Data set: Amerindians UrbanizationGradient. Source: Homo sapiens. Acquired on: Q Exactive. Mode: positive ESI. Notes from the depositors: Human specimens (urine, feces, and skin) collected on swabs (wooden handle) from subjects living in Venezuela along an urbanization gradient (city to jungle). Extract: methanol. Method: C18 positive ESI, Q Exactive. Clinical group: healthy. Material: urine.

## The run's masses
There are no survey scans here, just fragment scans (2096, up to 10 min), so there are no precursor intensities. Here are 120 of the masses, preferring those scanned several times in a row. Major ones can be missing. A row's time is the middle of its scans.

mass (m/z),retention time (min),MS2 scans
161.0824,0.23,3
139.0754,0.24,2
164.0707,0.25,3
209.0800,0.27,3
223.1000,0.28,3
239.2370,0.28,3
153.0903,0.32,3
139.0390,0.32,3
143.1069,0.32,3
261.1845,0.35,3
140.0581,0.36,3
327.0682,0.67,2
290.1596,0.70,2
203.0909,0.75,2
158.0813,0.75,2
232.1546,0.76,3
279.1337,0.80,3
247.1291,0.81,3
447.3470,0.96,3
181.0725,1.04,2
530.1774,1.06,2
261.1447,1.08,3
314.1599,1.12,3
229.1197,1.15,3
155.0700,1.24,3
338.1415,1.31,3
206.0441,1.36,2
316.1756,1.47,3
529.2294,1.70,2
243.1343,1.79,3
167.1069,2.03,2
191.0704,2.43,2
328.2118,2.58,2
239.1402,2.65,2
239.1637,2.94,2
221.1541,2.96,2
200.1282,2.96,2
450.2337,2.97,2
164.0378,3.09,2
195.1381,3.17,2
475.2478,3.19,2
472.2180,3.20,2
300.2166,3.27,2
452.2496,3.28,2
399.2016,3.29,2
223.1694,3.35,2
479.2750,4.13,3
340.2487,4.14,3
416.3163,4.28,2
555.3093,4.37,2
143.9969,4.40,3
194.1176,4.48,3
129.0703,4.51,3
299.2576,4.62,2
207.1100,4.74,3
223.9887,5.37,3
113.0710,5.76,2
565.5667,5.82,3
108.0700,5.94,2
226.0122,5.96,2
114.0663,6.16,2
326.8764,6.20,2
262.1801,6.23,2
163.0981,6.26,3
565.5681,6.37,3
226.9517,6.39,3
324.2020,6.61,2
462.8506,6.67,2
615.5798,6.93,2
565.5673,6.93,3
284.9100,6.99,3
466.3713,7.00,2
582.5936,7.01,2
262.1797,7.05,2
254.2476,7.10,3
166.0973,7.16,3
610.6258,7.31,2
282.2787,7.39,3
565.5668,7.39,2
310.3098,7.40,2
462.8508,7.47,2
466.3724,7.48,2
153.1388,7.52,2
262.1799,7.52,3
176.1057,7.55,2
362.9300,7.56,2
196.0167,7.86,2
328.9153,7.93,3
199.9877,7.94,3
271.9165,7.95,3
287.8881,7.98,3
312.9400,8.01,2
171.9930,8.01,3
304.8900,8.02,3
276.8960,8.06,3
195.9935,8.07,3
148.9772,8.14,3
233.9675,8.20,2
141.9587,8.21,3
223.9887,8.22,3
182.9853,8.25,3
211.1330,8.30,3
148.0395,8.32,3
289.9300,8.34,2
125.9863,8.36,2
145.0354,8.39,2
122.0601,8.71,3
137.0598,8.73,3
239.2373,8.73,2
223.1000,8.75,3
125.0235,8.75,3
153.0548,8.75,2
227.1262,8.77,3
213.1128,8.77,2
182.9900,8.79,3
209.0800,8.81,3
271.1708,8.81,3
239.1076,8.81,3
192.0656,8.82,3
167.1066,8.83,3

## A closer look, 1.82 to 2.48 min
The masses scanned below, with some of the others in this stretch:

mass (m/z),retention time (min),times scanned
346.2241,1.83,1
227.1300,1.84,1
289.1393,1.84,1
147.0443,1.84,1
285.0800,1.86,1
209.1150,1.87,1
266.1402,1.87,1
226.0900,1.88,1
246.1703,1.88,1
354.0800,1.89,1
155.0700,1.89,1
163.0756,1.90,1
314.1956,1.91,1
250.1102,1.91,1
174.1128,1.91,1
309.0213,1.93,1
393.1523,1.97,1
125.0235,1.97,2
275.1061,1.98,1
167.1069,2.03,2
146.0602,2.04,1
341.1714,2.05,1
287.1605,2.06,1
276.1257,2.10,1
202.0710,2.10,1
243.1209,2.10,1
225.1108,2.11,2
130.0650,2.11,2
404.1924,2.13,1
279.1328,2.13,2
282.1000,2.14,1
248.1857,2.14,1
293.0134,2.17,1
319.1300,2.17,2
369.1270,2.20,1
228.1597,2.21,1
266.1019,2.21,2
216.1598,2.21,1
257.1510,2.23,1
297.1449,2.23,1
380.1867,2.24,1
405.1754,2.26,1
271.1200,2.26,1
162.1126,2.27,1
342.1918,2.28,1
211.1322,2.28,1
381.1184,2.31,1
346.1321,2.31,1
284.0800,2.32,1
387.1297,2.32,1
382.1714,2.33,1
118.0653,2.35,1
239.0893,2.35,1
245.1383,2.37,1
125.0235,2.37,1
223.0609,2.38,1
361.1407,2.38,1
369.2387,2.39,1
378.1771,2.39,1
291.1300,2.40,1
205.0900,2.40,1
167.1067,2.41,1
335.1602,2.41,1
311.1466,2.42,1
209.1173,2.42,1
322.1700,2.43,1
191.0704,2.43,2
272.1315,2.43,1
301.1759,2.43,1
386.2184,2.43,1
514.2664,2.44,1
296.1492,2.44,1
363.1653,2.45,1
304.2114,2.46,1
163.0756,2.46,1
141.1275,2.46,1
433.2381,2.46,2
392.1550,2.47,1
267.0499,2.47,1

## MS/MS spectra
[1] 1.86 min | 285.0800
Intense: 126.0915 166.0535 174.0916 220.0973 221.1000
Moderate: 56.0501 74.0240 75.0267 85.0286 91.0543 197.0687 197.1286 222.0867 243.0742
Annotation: Low-mass fragments fit 91.0543 C7H7+, 85.0286 C4H5O2+, 74.0240 C2H4NO2+, 56.0501 C3H6N+. Possible markers: 91.0543 (benzyl or tropylium). Formula: undetermined. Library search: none.

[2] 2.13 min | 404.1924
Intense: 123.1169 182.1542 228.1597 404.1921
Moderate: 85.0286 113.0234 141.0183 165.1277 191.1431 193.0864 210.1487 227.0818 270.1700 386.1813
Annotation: Best ion formula, uncertain: C18H30NO9+.
Peak formulas, by exact mass: 85.0286 C4H5O2+; 113.0234 C5H5O3+; 123.1169 C9H15+; 141.0183 C6H5O4+; 165.1277 C11H17O+; 182.1542 C11H20NO+; 191.1431 C13H19O+; 193.0864 C11H13O3+; 210.1487 C12H20NO2+; 228.1597 C12H22NO3+; 270.1700 C14H24NO4+; 386.1813 C18H28NO8+ (loss of H2O); 404.1921 precursor

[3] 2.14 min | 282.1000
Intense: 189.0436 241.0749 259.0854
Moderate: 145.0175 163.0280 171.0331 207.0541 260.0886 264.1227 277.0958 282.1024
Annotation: Reads as metal adduct ion.

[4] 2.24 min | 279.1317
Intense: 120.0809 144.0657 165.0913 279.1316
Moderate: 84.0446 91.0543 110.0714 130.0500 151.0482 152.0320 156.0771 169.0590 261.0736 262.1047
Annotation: Ion C12H20N2NaO4+, likely [M+Na]+ of C12H20N2O4; structure open.
Peak formulas, by exact mass: 84.0446 C4H6NO+; 91.0543 C7H7+; 120.0809 C8H10N+; 130.0500 C5H8NO3+; 144.0657 C6H10NO3+; 151.0482 C5H8N2NaO2+; 152.0320 C5H7NNaO3+; 165.0913 C10H13O2+; 169.0590 C5H10N2NaO3+; 262.1047 C12H17NNaO4+ (loss of NH3); 279.1316 precursor

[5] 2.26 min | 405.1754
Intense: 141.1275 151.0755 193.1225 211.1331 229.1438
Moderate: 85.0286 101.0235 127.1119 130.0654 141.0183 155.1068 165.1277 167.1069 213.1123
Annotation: Ion C18H29O10+, likely [M+H]+ of C18H28O10; structure open.
Peak formulas, by exact mass: 85.0286 C4H5O2+; 101.0235 C4H5O3+; 127.1119 C8H15O+; 141.0183 C6H5O4+; 141.1275 C9H17O+; 151.0755 C9H11O2+; 155.1068 C9H15O2+; 165.1277 C11H17O+; 167.1069 C10H15O2+; 193.1225 C12H17O2+; 211.1331 C12H19O3+; 213.1123 C11H17O4+; 229.1438 C12H21O4+

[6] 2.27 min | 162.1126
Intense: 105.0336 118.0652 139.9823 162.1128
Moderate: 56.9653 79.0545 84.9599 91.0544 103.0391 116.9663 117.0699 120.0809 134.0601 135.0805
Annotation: Ion formula C7H16NO3+; adduct and structure open. Much of the strong signal is not assigned to this ion.

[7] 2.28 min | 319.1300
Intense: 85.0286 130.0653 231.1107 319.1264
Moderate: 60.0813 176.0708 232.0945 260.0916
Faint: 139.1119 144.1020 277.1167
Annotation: Candidate ion formulas, none certain: C16H19N2O5+ 0.70. If right, neutral C16H18N2O5, [M+H]+. Assuming C16H19N2O5+: peaks explained: 260.0916 C14H14NO4+, 176.0708 C10H10NO2+, 144.1020 C7H14NO2+, 139.1119 C9H15O+, 130.0653 C9H8N+, 85.0286 C4H5O2+, 60.0813 C3H10N+. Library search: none.

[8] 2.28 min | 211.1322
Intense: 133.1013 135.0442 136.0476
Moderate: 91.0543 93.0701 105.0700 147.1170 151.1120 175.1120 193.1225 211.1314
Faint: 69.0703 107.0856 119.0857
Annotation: Ion C12H19O3+, likely [M+H]+ of C12H18O3; structure open. Much of the strong signal is not assigned to this ion.

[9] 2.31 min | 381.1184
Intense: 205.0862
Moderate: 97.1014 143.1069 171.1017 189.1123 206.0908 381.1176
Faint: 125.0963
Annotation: Best ion formula, uncertain: C18H21O9+.
Peak formulas, by exact mass: 97.1014 C7H13+; 125.0963 C8H13O+; 143.1069 C8H15O2+; 171.1017 C9H15O3+; 205.0862 C12H13O3+; 381.1176 precursor

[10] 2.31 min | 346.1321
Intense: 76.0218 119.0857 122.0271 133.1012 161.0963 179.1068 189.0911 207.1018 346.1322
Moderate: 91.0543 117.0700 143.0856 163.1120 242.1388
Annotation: Ion C15H24NO6S+, likely [M+H]+ of C15H23NO6S; structure open.
Peak formulas, by exact mass: 76.0218 C2H6NS+; 91.0543 C7H7+; 117.0700 C9H9+; 119.0857 C9H11+; 122.0271 C3H8NO2S+; 133.1012 C10H13+; 143.0856 C11H11+; 161.0963 C11H13O+; 163.1120 C11H15O+; 179.1068 C11H15O2+; 189.0911 C12H13O2+; 207.1018 C12H15O3+; 242.1388 C12H20NO4+; 346.1322 precursor

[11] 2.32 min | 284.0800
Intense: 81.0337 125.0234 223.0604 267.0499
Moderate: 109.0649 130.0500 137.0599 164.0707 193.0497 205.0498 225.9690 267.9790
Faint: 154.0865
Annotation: Low-mass fragments fit 130.0500 C5H8NO3+, 125.0234 C6H5O3+, 109.0649 C7H9O+, 81.0337 C5H5O+. Formula: undetermined. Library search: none.

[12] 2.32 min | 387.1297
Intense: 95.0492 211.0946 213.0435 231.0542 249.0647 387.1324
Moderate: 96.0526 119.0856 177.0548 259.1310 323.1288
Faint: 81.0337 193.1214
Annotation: Low-mass fragments fit 119.0856 C9H11+, 95.0492 C6H7O+. Formula: undetermined. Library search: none.

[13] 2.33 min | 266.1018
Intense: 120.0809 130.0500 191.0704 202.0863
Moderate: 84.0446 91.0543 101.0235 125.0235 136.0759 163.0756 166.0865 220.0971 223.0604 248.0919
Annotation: Ion C13H16NO5+, likely [M+H]+ of C13H15NO5; structure open.
Peak formulas, by exact mass: 84.0446 C4H6NO+; 91.0543 C7H7+; 101.0235 C4H5O3+; 120.0809 C8H10N+; 125.0235 C6H5O3+; 130.0500 C5H8NO3+; 136.0759 C8H10NO+; 163.0756 C10H11O2+; 166.0865 C9H12NO2+; 191.0704 C11H11O3+ (loss of C2H5NO2); 202.0863 C12H12NO2+ (loss of CH2O2 + H2O); 220.0971 C12H14NO3+ (loss of CH2O2); 223.0604 C11H11O5+ (loss of C2H5N); 248.0919 C13H14NO4+ (loss of H2O)
Candidates for C13H15NO5 [M+H]+, with the chance of each: N-succinyl-phenylalanine, O=C(O)CCC(=O)NC(Cc1ccccc1)C(=O)O 0.47; other 0.53

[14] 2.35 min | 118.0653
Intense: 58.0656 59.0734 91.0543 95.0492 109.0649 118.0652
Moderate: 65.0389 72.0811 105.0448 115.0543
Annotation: Ion formula C8H8N+; adduct and structure open.

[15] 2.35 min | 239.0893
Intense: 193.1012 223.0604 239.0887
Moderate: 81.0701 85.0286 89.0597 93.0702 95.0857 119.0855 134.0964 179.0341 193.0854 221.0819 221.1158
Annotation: Ion formula C10H16NaO5+; adduct and structure open. Another ion of the same compound would help confirm this.

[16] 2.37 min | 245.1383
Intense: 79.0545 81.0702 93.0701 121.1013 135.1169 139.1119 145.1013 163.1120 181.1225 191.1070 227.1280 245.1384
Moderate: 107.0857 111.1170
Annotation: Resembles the [M+H]+ spectrum of Decarestrictine D (CC1CC(O)C=CC(O)C(O)CC(=O)O1, m/z 217.1071); the precursor differs by +C2H4. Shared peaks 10, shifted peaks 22. Formula C12H20O5, [M+H]+. Treat the relationship as a lead only.
Peak formulas, by exact mass: 79.0545 C6H7+; 81.0702 C6H9+; 93.0701 C7H9+; 107.0857 C8H11+; 111.1170 C8H15+; 121.1013 C9H13+; 135.1169 C10H15+; 139.1119 C9H15O+; 145.1013 C11H13+; 163.1120 C11H15O+; 181.1225 C11H17O2+ (loss of CH2O2 + H2O); 191.1070 C12H15O2+ (loss of 3 H2O); 245.1384 precursor

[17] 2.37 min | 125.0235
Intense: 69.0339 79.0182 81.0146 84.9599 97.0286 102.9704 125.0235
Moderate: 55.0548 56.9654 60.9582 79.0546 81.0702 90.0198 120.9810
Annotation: Ion C6H5O3+, likely [M+H]+ of C6H4O3; structure open.
Peak formulas, by exact mass: 69.0339 C4H5O+ (loss of C2O2); 79.0182 C5H3O+ (loss of CH2O2); 97.0286 C5H5O2+ (loss of CO); 125.0235 precursor
Candidates for C6H4O3 [M+H]+, with the chance of each: 2,5-Furandicarboxaldehyde, O=Cc1ccc(C=O)o1 0.03; 6-oxopyran-3-carbaldehyde, O=Cc1ccc(=O)oc1 0.03; 2-(5-oxofuran-2-ylidene)acetaldehyde, O=CC=C1C=CC(=O)O1 0.03; 7,8-dioxabicyclo[4.2.0]octa-1,3,5-trien-2-ol, Oc1cccc2ooc12 0.03; other 0.88

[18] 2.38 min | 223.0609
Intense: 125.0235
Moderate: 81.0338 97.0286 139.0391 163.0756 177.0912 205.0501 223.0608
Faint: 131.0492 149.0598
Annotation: Ion formula C11H11O5+; adduct and structure open.
Peak formulas, by exact mass: 81.0338 C5H5O+; 97.0286 C5H5O2+; 125.0235 C6H5O3+ (loss of C5H6O2); 131.0492 C9H7O+ (loss of C2H4O4); 139.0391 C7H7O3+ (loss of C4H4O2); 149.0598 C9H9O2+ (loss of C2H2O3); 205.0501 C11H9O4+ (loss of H2O); 223.0608 precursor

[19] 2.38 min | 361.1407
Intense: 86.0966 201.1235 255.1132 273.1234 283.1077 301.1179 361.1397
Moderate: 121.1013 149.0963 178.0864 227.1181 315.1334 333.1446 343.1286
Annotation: Ion C18H21N2O6+, likely [M+H]+ of C18H20N2O6; structure open.
Peak formulas, by exact mass: 86.0966 C5H12N+; 121.1013 C9H13+; 149.0963 C10H13O+; 178.0864 C10H12NO2+; 227.1181 C14H15N2O+; 255.1132 C15H15N2O2+; 273.1234 C15H17N2O3+ (loss of C3H4O3); 283.1077 C16H15N2O3+ (loss of C2H6O3); 301.1179 C16H17N2O4+ (loss of C2H4O2); 315.1334 C17H19N2O4+ (loss of CH2O2); 333.1446 C17H21N2O5+ (loss of CO); 343.1286 C18H19N2O5+ (loss of H2O); 361.1397 precursor
Candidates for C18H20N2O6 [M+H]+, with the chance of each: CC1=C(CCC(=O)O)C(=Cc2[nH]c(C=O)c(C)c2CCC(=O)O)NC1=O (in silico) 0.09; Cc1c(-c2[nH]c(C=O)c(CCC(=O)O)c2C)[nH]c(C=O)c1CCC(=O)O (in silico) 0.03; Cc1c(C=O)[nH]c(-c2[nH]c(C=O)c(C)c2CCC(=O)O)c1CCC(=O)O (in silico) 0.03; other 0.85

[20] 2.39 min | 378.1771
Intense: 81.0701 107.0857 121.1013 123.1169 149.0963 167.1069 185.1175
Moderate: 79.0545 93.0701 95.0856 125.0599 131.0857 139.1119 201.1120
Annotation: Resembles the [M+NH4]+ spectrum of [(2S,3R,4S,5S,6R)-3,4,5-trihydroxy-6-(hydroxymethyl)oxan-2-yl] (2E,6E)-8-hydroxy-2,6-dimethylocta-2,6-dienoate (CC(=CCO)CCC=C(C)C(=O)OC1OC(CO)C(O)C(O)C1O, m/z 364.1966); the precursor differs by +O -H2. 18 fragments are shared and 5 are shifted. Likely C16H24O9, observed as [M+NH4]+. The link is tentative.
Peak formulas, by exact mass: 79.0545 C6H7+; 81.0701 C6H9+; 93.0701 C7H9+; 95.0856 C7H11+; 107.0857 C8H11+; 121.1013 C9H13+; 123.1169 C9H15+; 125.0599 C7H9O2+; 131.0857 C10H11+; 139.1119 C9H15O+; 149.0963 C10H13O+; 167.1069 C10H15O2+; 185.1175 C10H17O3+

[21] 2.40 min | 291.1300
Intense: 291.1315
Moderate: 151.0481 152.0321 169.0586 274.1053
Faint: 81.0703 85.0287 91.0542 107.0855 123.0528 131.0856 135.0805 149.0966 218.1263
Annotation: Ion C13H20N2NaO4+, likely [M+Na]+ of C13H20N2O4; structure open.
Peak formulas, by exact mass: 81.0703 C6H9+; 85.0287 C4H5O2+; 91.0542 C7H7+; 107.0855 C8H11+; 123.0528 C4H8N2NaO+; 131.0856 C10H11+; 135.0805 C9H11O+; 149.0966 C10H13O+; 151.0481 C5H8N2NaO2+; 152.0321 C5H7NNaO3+; 169.0586 C5H10N2NaO3+; 274.1053 C13H17NNaO4+ (loss of NH3); 291.1315 precursor

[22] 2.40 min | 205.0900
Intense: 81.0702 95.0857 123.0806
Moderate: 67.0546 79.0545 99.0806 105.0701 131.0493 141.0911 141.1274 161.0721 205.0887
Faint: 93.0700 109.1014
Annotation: Best ion formula, uncertain: C9H17O3S+.
Peak formulas, by exact mass: 67.0546 C5H7+; 79.0545 C6H7+; 81.0702 C6H9+; 93.0700 C7H9+; 95.0857 C7H11+; 99.0806 C6H11O+; 105.0701 C8H9+; 109.1014 C8H13+ (loss of CH4O3S); 123.0806 C8H11O+; 141.0911 C8H13O2+ (loss of CH4OS); 141.1274 C9H17O+ (loss of O2S); 205.0887 precursor
Candidates for C9H16O3S [M+H]+, with the chance of each: C[S+]([O-])CCCCC1CCC(=O)O1 (in silico) 0.10; other 0.90

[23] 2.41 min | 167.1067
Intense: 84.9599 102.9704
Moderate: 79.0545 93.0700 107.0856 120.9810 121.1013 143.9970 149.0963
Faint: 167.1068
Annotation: Ion C10H15O2+, likely [M+H]+ of C10H14O2; structure open. Much of the strong signal is not assigned to this ion.

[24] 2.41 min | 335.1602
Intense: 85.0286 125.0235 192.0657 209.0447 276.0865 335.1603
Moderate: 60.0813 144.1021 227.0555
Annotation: Ion C17H23N2O5+, likely [M+H]+ of C17H22N2O5; structure open.
Peak formulas, by exact mass: 60.0813 C3H10N+; 85.0286 C4H5O2+; 125.0235 C6H5O3+; 144.1021 C7H14NO2+; 192.0657 C10H10NO3+; 209.0447 C10H9O5+; 276.0865 C14H14NO5+ (loss of C3H9N); 335.1603 precursor

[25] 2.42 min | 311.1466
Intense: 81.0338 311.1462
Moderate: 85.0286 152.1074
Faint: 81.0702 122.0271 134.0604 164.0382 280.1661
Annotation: Ion C14H24NaO6+, likely [M+Na]+ of C14H24O6; structure open.
Peak formulas, by exact mass: 81.0338 C5H5O+; 81.0702 C6H9+; 85.0286 C4H5O2+; 311.1462 precursor

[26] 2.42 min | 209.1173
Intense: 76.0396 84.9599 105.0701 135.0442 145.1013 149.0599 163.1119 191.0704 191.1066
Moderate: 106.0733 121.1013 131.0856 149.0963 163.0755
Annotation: Appears at about the same time as scan 16, and the two masses fit one molecule, C12H20O5, as [M+H]+ there and [M+H-2H2O]+ here. That would make the ion C12H17O3+.
Peak formulas, by exact mass: 105.0701 C8H9+; 121.1013 C9H13+ (loss of C3H4O3); 131.0856 C10H11+ (loss of C2H6O3); 135.0442 C8H7O2+ (loss of C4H10O); 145.1013 C11H13+ (loss of CH2O2 + H2O); 149.0599 C9H9O2+ (loss of C3H8O); 149.0963 C10H13O+ (loss of C2H4O2); 163.0755 C10H11O2+ (loss of C2H6O); 163.1119 C11H15O+ (loss of CH2O2); 191.1066 C12H15O2+ (loss of H2O)

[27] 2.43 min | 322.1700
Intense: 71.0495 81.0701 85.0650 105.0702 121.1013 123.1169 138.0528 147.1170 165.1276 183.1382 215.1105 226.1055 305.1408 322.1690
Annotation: Ion C14H28NO5S+, likely [M+H]+ of C14H27NO5S; structure open. Class: Carboxylic acids and derivatives.
Peak formulas, by exact mass: 71.0495 C4H7O+; 81.0701 C6H9+; 85.0650 C5H9O+; 105.0702 C8H9+; 121.1013 C9H13+; 123.1169 C9H15+; 147.1170 C11H15+; 165.1276 C11H17O+; 183.1382 C11H19O2+; 215.1105 C11H19O2S+; 305.1408 C14H25O5S+ (loss of NH3); 322.1690 precursor

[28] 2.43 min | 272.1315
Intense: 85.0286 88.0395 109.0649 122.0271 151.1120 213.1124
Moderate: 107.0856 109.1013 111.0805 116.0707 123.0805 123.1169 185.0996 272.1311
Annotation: Best ion formula, uncertain: C13H22NO3S+. Another ion of the same compound would help confirm this.
Peak formulas, by exact mass: 85.0286 C4H5O2+; 88.0395 C3H6NO2+; 107.0856 C8H11+; 109.0649 C7H9O+; 109.1013 C8H13+; 111.0805 C7H11O+; 116.0707 C5H10NO2+; 122.0271 C3H8NO2S+; 123.0805 C8H11O+; 123.1169 C9H15+; 151.1120 C10H15O+; 185.0996 C10H17OS+ (loss of C3H5NO2); 272.1311 precursor

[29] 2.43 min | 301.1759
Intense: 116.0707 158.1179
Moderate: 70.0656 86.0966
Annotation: Ion C14H25N2O5+, likely [M+H]+ of C14H24N2O5; structure open.
Peak formulas, by exact mass: 70.0656 C4H8N+; 86.0966 C5H12N+; 116.0707 C5H10NO2+; 158.1179 C8H16NO2+
Candidates for C14H24N2O5 [M+H]+, with the chance of each: CCC(C)C(NC(=O)C(C)O)C(=O)N1CCCC1C(=O)O (in silico) 0.14; other 0.86

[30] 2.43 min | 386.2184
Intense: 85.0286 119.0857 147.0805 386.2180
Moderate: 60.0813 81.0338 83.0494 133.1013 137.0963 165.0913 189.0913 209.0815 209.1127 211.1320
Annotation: Ion C19H32NO7+, likely [M+H]+ of C19H31NO7; structure open.
Peak formulas, by exact mass: 60.0813 C3H10N+; 81.0338 C5H5O+; 83.0494 C5H7O+; 85.0286 C4H5O2+; 119.0857 C9H11+; 133.1013 C10H13+; 137.0963 C9H13O+; 147.0805 C10H11O+; 165.0913 C10H13O2+; 189.0913 C12H13O2+; 209.0815 C11H13O4+; 386.2180 precursor

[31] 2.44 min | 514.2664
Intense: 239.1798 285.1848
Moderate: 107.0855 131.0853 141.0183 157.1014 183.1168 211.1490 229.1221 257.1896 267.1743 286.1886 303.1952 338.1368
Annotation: Ion C25H40NO10+, likely [M+NH4]+ of C25H36O10; structure open.
Peak formulas, by exact mass: 107.0855 C8H11+; 131.0853 C10H11+; 141.0183 C6H5O4+; 157.1014 C12H13+; 183.1168 C14H15+; 211.1490 C16H19+; 229.1221 C15H17O2+; 239.1798 C18H23+; 257.1896 C18H25O+; 267.1743 C19H23O+; 285.1848 C19H25O2+; 303.1952 C19H27O3+

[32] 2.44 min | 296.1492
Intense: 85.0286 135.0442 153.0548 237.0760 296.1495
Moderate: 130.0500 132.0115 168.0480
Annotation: Ion formula C15H22NO5+; adduct and structure open.
Peak formulas, by exact mass: 85.0286 C4H5O2+; 130.0500 C5H8NO3+; 135.0442 C8H7O2+; 153.0548 C8H9O3+; 237.0760 C12H13O5+ (loss of C3H9N); 296.1495 precursor

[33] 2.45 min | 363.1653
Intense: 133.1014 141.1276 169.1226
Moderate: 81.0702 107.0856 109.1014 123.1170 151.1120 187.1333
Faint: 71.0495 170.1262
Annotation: Ion C16H27O9+, likely [M+H]+ of C16H26O9; structure open.
Peak formulas, by exact mass: 71.0495 C4H7O+; 81.0702 C6H9+; 107.0856 C8H11+; 109.1014 C8H13+; 123.1170 C9H15+; 133.1014 C10H13+; 141.1276 C9H17O+; 151.1120 C10H15O+; 169.1226 C10H17O2+; 187.1333 C10H19O3+

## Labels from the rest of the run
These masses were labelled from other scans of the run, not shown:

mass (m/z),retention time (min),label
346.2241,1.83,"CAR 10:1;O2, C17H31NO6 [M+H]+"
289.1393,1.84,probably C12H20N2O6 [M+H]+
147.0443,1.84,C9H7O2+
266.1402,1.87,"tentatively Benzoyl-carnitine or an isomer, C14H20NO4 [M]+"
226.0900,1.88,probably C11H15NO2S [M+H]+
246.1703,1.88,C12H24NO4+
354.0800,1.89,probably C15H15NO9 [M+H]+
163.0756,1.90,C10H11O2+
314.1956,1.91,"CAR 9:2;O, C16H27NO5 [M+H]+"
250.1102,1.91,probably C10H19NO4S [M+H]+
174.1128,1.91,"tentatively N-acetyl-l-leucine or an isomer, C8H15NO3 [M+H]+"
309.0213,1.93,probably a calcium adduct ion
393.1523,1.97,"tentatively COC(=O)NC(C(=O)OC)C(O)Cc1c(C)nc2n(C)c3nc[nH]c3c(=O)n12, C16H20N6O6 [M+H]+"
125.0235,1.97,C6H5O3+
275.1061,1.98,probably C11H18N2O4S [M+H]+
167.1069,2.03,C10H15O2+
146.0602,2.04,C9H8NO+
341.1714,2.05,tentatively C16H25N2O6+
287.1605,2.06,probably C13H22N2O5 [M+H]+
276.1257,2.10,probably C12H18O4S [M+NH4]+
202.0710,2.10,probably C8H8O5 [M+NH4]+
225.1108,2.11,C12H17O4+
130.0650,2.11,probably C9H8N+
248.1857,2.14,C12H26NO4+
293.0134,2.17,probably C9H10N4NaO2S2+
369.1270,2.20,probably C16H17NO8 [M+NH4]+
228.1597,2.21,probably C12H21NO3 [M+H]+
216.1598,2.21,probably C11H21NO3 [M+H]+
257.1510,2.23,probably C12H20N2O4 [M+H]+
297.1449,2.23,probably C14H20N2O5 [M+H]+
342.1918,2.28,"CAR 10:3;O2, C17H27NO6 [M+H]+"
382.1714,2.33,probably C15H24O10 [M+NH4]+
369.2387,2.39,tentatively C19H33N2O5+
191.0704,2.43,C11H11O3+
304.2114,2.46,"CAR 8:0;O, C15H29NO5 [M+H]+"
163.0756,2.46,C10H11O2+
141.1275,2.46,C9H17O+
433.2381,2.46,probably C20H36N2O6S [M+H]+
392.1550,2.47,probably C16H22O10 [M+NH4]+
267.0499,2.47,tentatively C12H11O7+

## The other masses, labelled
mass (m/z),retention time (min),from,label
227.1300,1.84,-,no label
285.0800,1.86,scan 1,no label
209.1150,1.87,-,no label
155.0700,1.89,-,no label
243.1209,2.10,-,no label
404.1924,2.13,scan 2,tentatively C18H30NO9+
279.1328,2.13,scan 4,probably C12H20N2O4 [M+Na]+
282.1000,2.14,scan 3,probably a metal adduct ion
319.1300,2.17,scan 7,no label
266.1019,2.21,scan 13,probably C13H15NO5 [M+H]+
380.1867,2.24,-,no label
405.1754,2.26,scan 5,probably C18H28O10 [M+H]+
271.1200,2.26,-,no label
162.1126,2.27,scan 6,probably C7H16NO3+ (the spectrum may be mixed)
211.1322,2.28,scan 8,probably C12H18O3 [M+H]+ (the spectrum may be mixed)
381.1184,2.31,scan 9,tentatively C18H21O9+
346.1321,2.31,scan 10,probably C15H23NO6S [M+H]+
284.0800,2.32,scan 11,no label
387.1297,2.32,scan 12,no label
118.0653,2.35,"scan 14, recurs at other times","probably C8H8N+ (perhaps background, or a peak's tail)"
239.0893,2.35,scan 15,probably C10H16NaO5+
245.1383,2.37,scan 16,probably C12H20O5 [M+H]+
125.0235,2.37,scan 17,probably C6H4O3 [M+H]+
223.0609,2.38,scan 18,C11H11O5+
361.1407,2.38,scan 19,probably C18H20N2O6 [M+H]+
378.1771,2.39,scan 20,probably C16H24O9 [M+NH4]+
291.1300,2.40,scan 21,probably C13H20N2O4 [M+Na]+
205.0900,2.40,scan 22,tentatively C9H17O3S+
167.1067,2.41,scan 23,probably C10H14O2 [M+H]+ (the spectrum may be mixed)
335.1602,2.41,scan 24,probably C17H22N2O5 [M+H]+
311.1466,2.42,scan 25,probably C14H24O6 [M+Na]+
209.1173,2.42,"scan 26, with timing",probably [M+H-2H2O]+ of the molecule that gives 245.1383 (C12H20O5)
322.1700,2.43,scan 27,probably C14H27NO5S [M+H]+
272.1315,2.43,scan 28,tentatively C13H22NO3S+
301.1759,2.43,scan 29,probably C14H24N2O5 [M+H]+
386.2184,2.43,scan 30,probably C19H31NO7 [M+H]+
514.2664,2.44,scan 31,probably C25H36O10 [M+NH4]+
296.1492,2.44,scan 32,C15H22NO5+
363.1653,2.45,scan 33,probably C16H26O9 [M+H]+

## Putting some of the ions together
- At 2.37 min, 2 masses probably come from one molecule, C12H20O5: 245.1383 [M+H]+ and 209.1173 [M+H-2H2O]+.